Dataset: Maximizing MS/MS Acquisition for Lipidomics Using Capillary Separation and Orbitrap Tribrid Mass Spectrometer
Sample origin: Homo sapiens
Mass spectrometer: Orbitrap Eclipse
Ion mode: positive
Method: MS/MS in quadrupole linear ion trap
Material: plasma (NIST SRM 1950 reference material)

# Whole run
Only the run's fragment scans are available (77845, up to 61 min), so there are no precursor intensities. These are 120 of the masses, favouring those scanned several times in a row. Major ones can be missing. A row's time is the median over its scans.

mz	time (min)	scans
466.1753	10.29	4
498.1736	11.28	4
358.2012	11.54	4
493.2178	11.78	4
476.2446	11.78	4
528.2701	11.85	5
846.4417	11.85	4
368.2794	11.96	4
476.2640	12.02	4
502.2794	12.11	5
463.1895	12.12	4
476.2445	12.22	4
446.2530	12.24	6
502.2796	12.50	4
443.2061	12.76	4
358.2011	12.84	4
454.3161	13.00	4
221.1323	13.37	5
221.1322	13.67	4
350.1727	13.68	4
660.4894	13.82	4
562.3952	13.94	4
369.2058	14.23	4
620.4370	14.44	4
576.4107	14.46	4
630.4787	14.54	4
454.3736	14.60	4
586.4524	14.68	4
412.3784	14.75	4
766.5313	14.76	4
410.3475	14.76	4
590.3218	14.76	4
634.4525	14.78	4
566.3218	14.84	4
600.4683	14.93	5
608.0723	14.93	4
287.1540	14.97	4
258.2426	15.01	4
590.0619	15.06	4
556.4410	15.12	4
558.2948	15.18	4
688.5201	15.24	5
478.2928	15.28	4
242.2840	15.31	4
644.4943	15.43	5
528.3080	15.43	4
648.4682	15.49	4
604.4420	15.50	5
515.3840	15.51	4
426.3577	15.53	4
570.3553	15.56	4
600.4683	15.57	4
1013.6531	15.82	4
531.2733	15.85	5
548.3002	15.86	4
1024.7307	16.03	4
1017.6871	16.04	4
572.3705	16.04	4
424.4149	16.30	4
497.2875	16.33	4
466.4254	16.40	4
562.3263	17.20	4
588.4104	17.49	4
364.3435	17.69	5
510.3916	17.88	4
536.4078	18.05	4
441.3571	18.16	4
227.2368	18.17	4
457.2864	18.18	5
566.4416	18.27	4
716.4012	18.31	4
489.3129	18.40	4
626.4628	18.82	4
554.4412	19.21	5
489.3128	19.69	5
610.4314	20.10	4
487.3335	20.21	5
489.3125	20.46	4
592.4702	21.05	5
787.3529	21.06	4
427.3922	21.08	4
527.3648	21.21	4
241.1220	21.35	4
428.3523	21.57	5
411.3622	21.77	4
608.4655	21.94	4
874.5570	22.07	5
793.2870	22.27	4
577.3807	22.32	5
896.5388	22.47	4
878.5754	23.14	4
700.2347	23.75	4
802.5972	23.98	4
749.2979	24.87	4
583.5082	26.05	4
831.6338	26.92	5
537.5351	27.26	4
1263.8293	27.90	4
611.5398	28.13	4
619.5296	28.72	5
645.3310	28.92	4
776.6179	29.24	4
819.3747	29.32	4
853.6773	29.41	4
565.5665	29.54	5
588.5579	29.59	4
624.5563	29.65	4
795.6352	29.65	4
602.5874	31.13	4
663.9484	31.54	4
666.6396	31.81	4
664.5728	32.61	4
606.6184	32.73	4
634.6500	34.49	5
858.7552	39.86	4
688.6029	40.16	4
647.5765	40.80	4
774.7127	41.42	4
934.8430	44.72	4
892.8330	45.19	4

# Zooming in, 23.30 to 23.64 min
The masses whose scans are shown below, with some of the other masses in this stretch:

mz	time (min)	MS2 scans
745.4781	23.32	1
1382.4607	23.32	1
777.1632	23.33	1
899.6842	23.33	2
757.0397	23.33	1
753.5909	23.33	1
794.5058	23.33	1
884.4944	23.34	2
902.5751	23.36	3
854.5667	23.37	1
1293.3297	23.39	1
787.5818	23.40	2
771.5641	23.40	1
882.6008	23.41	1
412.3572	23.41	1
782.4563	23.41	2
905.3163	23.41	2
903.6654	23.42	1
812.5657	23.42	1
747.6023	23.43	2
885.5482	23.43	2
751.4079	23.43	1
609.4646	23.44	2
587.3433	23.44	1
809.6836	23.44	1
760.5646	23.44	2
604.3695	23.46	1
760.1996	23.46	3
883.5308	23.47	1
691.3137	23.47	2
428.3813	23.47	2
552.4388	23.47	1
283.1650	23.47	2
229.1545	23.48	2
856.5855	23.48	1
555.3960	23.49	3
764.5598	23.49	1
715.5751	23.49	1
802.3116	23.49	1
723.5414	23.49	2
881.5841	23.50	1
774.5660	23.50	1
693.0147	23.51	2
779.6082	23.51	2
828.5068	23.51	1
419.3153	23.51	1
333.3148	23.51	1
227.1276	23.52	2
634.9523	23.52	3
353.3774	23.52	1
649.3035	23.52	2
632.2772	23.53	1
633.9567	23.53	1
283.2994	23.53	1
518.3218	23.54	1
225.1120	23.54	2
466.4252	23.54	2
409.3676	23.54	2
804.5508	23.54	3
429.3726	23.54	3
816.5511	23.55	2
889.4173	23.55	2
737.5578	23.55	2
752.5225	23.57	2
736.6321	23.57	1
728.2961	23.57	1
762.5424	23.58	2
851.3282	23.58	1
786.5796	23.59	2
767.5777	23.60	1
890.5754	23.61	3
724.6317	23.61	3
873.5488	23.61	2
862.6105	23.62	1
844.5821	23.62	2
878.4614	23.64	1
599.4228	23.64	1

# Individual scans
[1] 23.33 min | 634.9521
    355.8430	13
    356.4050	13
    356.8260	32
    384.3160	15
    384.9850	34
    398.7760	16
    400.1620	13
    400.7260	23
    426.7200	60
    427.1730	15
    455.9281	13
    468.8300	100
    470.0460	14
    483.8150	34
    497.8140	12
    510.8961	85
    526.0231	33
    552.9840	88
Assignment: Likely inorganic or metal-containing ion. Estimated probability 0.65.

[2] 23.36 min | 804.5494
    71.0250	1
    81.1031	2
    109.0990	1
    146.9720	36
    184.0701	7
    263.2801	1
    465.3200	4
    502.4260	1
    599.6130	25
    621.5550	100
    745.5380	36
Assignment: Best ion formula, uncertain: C44H80NNaO8P+. This scan alone may not settle the call. Estimated probability 0.56.
Annotated peaks: 146.9720: C3H2NO4P+• | 599.6130: C42H79O+

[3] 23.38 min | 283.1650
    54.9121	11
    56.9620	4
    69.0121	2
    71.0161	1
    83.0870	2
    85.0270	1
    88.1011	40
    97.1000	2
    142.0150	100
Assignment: Best ion formula, uncertain: C14H23N2O4+. This scan alone may not settle the call.

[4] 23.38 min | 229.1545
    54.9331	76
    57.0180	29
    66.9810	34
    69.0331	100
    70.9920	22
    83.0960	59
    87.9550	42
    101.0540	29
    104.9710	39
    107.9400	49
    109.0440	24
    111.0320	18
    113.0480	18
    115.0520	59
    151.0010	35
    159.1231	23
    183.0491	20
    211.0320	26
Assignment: Best ion formula, uncertain: C11H21N2O3+. This scan alone may not settle the call.

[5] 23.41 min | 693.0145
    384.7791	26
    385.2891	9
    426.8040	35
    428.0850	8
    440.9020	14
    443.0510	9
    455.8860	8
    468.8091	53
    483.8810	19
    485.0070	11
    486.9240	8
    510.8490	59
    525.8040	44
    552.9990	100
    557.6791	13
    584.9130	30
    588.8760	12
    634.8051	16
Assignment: Likely inorganic or metal-containing ion. Estimated probability 0.65.

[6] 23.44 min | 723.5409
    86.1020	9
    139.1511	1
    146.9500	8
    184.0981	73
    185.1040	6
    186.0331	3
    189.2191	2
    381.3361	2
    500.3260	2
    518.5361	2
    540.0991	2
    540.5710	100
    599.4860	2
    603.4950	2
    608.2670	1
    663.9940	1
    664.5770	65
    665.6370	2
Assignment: Likely the lipid SM 34:2;O2 (C39H77N2O6P, [M+Na]+). This scan alone may not settle the call. Estimated probability 0.85.
Annotated peaks: 540.5710: C35H74NO2+ (loss of C4H3NNaO4P)

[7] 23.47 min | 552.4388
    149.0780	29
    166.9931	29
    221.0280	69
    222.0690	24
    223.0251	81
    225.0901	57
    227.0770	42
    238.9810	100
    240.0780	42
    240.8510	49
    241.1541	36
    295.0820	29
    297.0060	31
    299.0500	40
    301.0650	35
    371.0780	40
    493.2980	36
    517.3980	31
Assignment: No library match. Formula: undetermined.

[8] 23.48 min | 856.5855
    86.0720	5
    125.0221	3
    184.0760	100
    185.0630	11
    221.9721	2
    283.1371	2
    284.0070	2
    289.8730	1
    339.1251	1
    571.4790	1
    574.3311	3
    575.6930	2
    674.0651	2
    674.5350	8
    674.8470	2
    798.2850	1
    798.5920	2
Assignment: The ion is C50H83NO8P+. Estimated probability 0.98.
Annotated peaks: 184.0760: C12H10NO+

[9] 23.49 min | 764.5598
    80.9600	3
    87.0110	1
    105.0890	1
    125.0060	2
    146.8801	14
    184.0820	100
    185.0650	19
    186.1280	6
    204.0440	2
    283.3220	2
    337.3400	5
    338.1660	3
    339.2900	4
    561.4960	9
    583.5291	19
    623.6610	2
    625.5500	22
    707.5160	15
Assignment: Best ion formula, uncertain: C44H79NO7P+. This scan alone may not settle the call.

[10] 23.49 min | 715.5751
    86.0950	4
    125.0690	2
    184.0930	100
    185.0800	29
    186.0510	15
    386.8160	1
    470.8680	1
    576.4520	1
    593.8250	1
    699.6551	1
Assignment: The ion is C40H80N2O6P+. This scan alone may not settle the call.

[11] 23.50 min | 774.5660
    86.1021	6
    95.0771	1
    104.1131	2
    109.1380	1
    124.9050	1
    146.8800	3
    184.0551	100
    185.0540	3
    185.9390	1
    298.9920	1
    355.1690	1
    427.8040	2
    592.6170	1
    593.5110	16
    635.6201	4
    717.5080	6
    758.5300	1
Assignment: Best ion formula, uncertain: C42H81NO9P+. This scan alone may not settle the call. Some main peaks are unassigned, so the spectrum may be mixed.

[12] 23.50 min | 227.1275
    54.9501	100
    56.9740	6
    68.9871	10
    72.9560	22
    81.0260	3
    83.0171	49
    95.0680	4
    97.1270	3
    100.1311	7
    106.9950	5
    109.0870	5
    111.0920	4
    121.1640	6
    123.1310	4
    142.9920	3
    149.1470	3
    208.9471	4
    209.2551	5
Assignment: The ion is C12H19O4+. This scan alone may not settle the call. Some main peaks are unassigned, so the spectrum may be mixed.

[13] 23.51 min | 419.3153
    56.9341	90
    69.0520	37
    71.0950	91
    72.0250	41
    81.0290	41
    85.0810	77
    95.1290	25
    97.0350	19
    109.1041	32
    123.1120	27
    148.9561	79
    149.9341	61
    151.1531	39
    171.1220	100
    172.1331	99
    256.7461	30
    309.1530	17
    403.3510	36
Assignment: Best ion formula, uncertain: C26H43O4+. Some main peaks are unassigned, so the spectrum may be mixed.

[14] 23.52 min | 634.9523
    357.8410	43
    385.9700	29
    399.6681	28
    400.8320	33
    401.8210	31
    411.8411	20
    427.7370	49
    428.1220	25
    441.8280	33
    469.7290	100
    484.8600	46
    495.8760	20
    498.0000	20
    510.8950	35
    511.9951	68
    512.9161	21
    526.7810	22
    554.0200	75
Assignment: Likely inorganic or metal-containing ion. Estimated probability 0.65.

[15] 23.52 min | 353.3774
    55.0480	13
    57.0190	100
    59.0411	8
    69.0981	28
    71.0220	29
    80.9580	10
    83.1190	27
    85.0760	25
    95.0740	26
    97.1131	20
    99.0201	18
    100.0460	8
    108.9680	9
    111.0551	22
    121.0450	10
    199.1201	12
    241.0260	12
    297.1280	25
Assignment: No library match. Formula: undetermined.

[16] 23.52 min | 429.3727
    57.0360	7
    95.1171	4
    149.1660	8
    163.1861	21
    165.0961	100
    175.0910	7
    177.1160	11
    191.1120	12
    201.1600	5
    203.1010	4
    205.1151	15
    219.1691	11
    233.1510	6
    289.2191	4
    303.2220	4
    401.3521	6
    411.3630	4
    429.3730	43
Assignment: Best ion formula, uncertain: C29H49O2+. Some main peaks are unassigned, so the spectrum may be mixed.

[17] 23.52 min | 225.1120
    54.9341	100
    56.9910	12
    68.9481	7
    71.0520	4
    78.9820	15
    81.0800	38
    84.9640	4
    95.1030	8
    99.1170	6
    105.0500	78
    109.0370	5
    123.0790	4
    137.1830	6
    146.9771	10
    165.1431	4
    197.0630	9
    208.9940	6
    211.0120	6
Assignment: The ion is C12H17O4+. This scan alone may not settle the call.

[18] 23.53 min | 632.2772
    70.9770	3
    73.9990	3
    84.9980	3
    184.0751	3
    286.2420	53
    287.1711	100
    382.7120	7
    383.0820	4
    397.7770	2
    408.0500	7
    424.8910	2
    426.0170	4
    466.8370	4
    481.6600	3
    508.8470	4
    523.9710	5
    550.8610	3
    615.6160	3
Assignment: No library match. Ranked ion formulas (unconfirmed): C33H41F3N3O4S+ 0.20.

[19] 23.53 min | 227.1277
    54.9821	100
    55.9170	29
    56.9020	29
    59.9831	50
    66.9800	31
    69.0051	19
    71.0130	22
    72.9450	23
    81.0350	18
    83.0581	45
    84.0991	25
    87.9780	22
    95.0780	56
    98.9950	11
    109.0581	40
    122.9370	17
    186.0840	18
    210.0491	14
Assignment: The ion is C12H19O4+. This scan alone may not settle the call. Some main peaks are unassigned, so the spectrum may be mixed.

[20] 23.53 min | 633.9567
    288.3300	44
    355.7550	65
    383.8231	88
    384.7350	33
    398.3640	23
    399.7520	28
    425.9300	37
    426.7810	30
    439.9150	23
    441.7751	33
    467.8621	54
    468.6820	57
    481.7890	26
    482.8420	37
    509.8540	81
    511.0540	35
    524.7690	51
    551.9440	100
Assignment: Likely inorganic or metal-containing ion. Estimated probability 0.65.

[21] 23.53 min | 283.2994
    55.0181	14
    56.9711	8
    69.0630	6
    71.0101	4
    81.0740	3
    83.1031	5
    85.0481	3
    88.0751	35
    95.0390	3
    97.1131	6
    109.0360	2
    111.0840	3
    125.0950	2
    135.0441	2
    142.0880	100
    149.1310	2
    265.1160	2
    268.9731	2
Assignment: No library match. Formula: undetermined.

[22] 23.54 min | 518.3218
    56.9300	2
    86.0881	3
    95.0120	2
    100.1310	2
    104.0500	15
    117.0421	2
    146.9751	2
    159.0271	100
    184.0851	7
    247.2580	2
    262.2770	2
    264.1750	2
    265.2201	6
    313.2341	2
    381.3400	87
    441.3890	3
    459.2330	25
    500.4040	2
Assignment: The ion is C24H50NNaO7P+. Another ion of the same compound would help confirm this.

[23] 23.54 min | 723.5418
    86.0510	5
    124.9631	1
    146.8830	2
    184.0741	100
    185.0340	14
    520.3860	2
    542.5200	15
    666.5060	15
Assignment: The ion is C39H77N2NaO6P+. Estimated probability 0.95. Class: Sphingolipids. This scan alone may not settle the call.

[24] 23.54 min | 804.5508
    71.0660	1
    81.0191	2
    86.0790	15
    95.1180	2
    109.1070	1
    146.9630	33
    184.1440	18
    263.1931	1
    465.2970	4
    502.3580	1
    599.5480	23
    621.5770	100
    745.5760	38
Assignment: Best ion formula, uncertain: C44H80NNaO8P+.

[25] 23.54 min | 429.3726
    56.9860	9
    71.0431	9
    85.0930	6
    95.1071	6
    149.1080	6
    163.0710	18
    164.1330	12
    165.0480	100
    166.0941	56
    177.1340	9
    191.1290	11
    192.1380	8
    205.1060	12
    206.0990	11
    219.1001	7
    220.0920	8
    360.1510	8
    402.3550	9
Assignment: The ion is C29H49O2+. This scan alone may not settle the call. Some main peaks are unassigned, so the spectrum may be mixed.

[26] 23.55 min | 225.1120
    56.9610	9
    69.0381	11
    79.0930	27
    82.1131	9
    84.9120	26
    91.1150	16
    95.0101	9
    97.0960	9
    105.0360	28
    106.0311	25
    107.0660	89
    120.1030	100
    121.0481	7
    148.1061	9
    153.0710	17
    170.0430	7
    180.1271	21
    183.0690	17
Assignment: The ion is C12H17O4+. This scan alone may not settle the call. Some main peaks are unassigned, so the spectrum may be mixed.

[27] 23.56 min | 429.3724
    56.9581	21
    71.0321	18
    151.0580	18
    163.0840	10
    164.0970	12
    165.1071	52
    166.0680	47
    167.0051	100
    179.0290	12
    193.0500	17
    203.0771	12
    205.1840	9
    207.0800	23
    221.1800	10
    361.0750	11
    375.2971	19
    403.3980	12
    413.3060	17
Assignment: The ion is C29H49O2+. This scan alone may not settle the call. Some main peaks are unassigned, so the spectrum may be mixed.

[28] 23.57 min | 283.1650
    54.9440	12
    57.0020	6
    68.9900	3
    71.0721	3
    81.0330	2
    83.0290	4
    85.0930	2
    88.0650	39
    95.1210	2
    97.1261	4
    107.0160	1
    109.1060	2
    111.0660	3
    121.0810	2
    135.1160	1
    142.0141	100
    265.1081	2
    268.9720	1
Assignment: Best ion formula, uncertain: C14H23N2O4+. This scan alone may not settle the call. Estimated probability 0.73.
Structure candidates for C7H11NO2 [2M+H]+, most likely first: 1-morpholin-4-ylprop-2-en-1-one, C=CC(=O)N1CCOCC1 (24%) | something else (76%)
Annotated peaks: 142.0141: C5H4NO4+ (loss of C9H19N)

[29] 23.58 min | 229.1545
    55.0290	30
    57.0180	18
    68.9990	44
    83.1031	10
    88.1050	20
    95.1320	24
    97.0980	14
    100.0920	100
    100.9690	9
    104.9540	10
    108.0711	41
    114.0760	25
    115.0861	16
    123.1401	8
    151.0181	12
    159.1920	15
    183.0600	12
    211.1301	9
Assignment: Best ion formula, uncertain: C11H21N2O3+. This scan alone may not settle the call.

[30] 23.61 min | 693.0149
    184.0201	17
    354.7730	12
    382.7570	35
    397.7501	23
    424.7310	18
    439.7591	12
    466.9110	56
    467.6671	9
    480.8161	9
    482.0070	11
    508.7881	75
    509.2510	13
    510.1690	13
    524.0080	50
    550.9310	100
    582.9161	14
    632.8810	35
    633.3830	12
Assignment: Likely inorganic or metal-containing ion. Estimated probability 0.65.

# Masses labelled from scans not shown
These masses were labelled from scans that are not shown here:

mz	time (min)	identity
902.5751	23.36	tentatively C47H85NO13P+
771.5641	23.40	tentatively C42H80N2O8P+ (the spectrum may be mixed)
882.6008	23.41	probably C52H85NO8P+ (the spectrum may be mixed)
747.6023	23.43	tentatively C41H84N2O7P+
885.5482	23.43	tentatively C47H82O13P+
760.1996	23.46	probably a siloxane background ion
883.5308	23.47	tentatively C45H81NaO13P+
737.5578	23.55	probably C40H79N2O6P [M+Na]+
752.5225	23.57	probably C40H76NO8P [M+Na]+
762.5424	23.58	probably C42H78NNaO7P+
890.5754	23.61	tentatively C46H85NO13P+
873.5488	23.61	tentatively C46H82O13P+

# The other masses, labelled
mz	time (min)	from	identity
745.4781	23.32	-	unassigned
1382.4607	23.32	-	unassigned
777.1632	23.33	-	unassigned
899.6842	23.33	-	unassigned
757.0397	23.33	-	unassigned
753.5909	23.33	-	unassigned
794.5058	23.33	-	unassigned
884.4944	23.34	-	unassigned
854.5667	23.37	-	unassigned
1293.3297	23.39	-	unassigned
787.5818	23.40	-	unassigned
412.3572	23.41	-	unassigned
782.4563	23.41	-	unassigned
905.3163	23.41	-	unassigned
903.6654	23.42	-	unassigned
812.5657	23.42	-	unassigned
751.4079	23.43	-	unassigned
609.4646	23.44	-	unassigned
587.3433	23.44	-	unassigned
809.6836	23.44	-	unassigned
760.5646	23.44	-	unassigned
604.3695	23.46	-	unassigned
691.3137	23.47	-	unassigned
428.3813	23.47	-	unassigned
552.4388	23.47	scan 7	unassigned
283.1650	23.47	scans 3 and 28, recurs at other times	tentatively C14H23N2O4+ (perhaps background, or a peak's tail)
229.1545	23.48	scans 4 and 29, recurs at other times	tentatively C11H21N2O3+ (perhaps background, or a peak's tail)
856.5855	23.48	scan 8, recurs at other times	C50H83NO8P+ (perhaps background, or a peak's tail)
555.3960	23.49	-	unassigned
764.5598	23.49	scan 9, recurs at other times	tentatively C44H79NO7P+ (perhaps background, or a peak's tail)
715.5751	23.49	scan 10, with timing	probably [M+H]+ of the molecule that gives 737.5578 (C40H79N2O6P)
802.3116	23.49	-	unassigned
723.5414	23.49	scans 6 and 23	likely SM 34:2;O2, C39H77N2O6P [M+Na]+
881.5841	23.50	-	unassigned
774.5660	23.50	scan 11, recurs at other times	tentatively C42H81NO9P+ (the spectrum may be mixed) (perhaps background, or a peak's tail)
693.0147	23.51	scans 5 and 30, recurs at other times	probably an inorganic or metal-containing ion (perhaps background, or a peak's tail)
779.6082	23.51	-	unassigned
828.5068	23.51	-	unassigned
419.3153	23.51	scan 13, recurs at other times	tentatively C26H43O4+ (the spectrum may be mixed) (perhaps background, or a peak's tail)
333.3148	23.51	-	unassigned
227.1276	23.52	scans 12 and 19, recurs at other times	probably C12H19O4+ (the spectrum may be mixed) (perhaps background, or a peak's tail)
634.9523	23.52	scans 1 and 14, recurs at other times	probably an inorganic or metal-containing ion (perhaps background, or a peak's tail)
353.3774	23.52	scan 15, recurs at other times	unassigned (perhaps background, or a peak's tail)
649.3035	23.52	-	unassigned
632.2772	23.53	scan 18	unassigned
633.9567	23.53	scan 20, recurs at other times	probably an inorganic or metal-containing ion (perhaps background, or a peak's tail)
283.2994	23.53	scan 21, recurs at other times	unassigned (perhaps background, or a peak's tail)
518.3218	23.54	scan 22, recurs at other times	probably C24H50NNaO7P+ (perhaps background, or a peak's tail)
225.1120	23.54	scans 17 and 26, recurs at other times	probably C12H17O4+ (perhaps background, or a peak's tail)
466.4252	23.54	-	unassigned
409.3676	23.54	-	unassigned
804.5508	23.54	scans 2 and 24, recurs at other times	tentatively C44H80NNaO8P+ (perhaps background, or a peak's tail)
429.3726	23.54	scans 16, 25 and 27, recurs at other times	tentatively C29H49O2+ (the spectrum may be mixed) (perhaps background, or a peak's tail)
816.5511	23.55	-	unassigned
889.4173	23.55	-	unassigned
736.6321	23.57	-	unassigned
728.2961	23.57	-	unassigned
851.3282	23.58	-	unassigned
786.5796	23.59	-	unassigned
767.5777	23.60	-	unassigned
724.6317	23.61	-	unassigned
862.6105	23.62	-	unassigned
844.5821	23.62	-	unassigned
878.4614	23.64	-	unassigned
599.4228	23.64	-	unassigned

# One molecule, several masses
- At 23.55 min, 2 masses probably come from one molecule, C40H79N2O6P: 737.5578 [M+Na]+ and 715.5751 [M+H]+.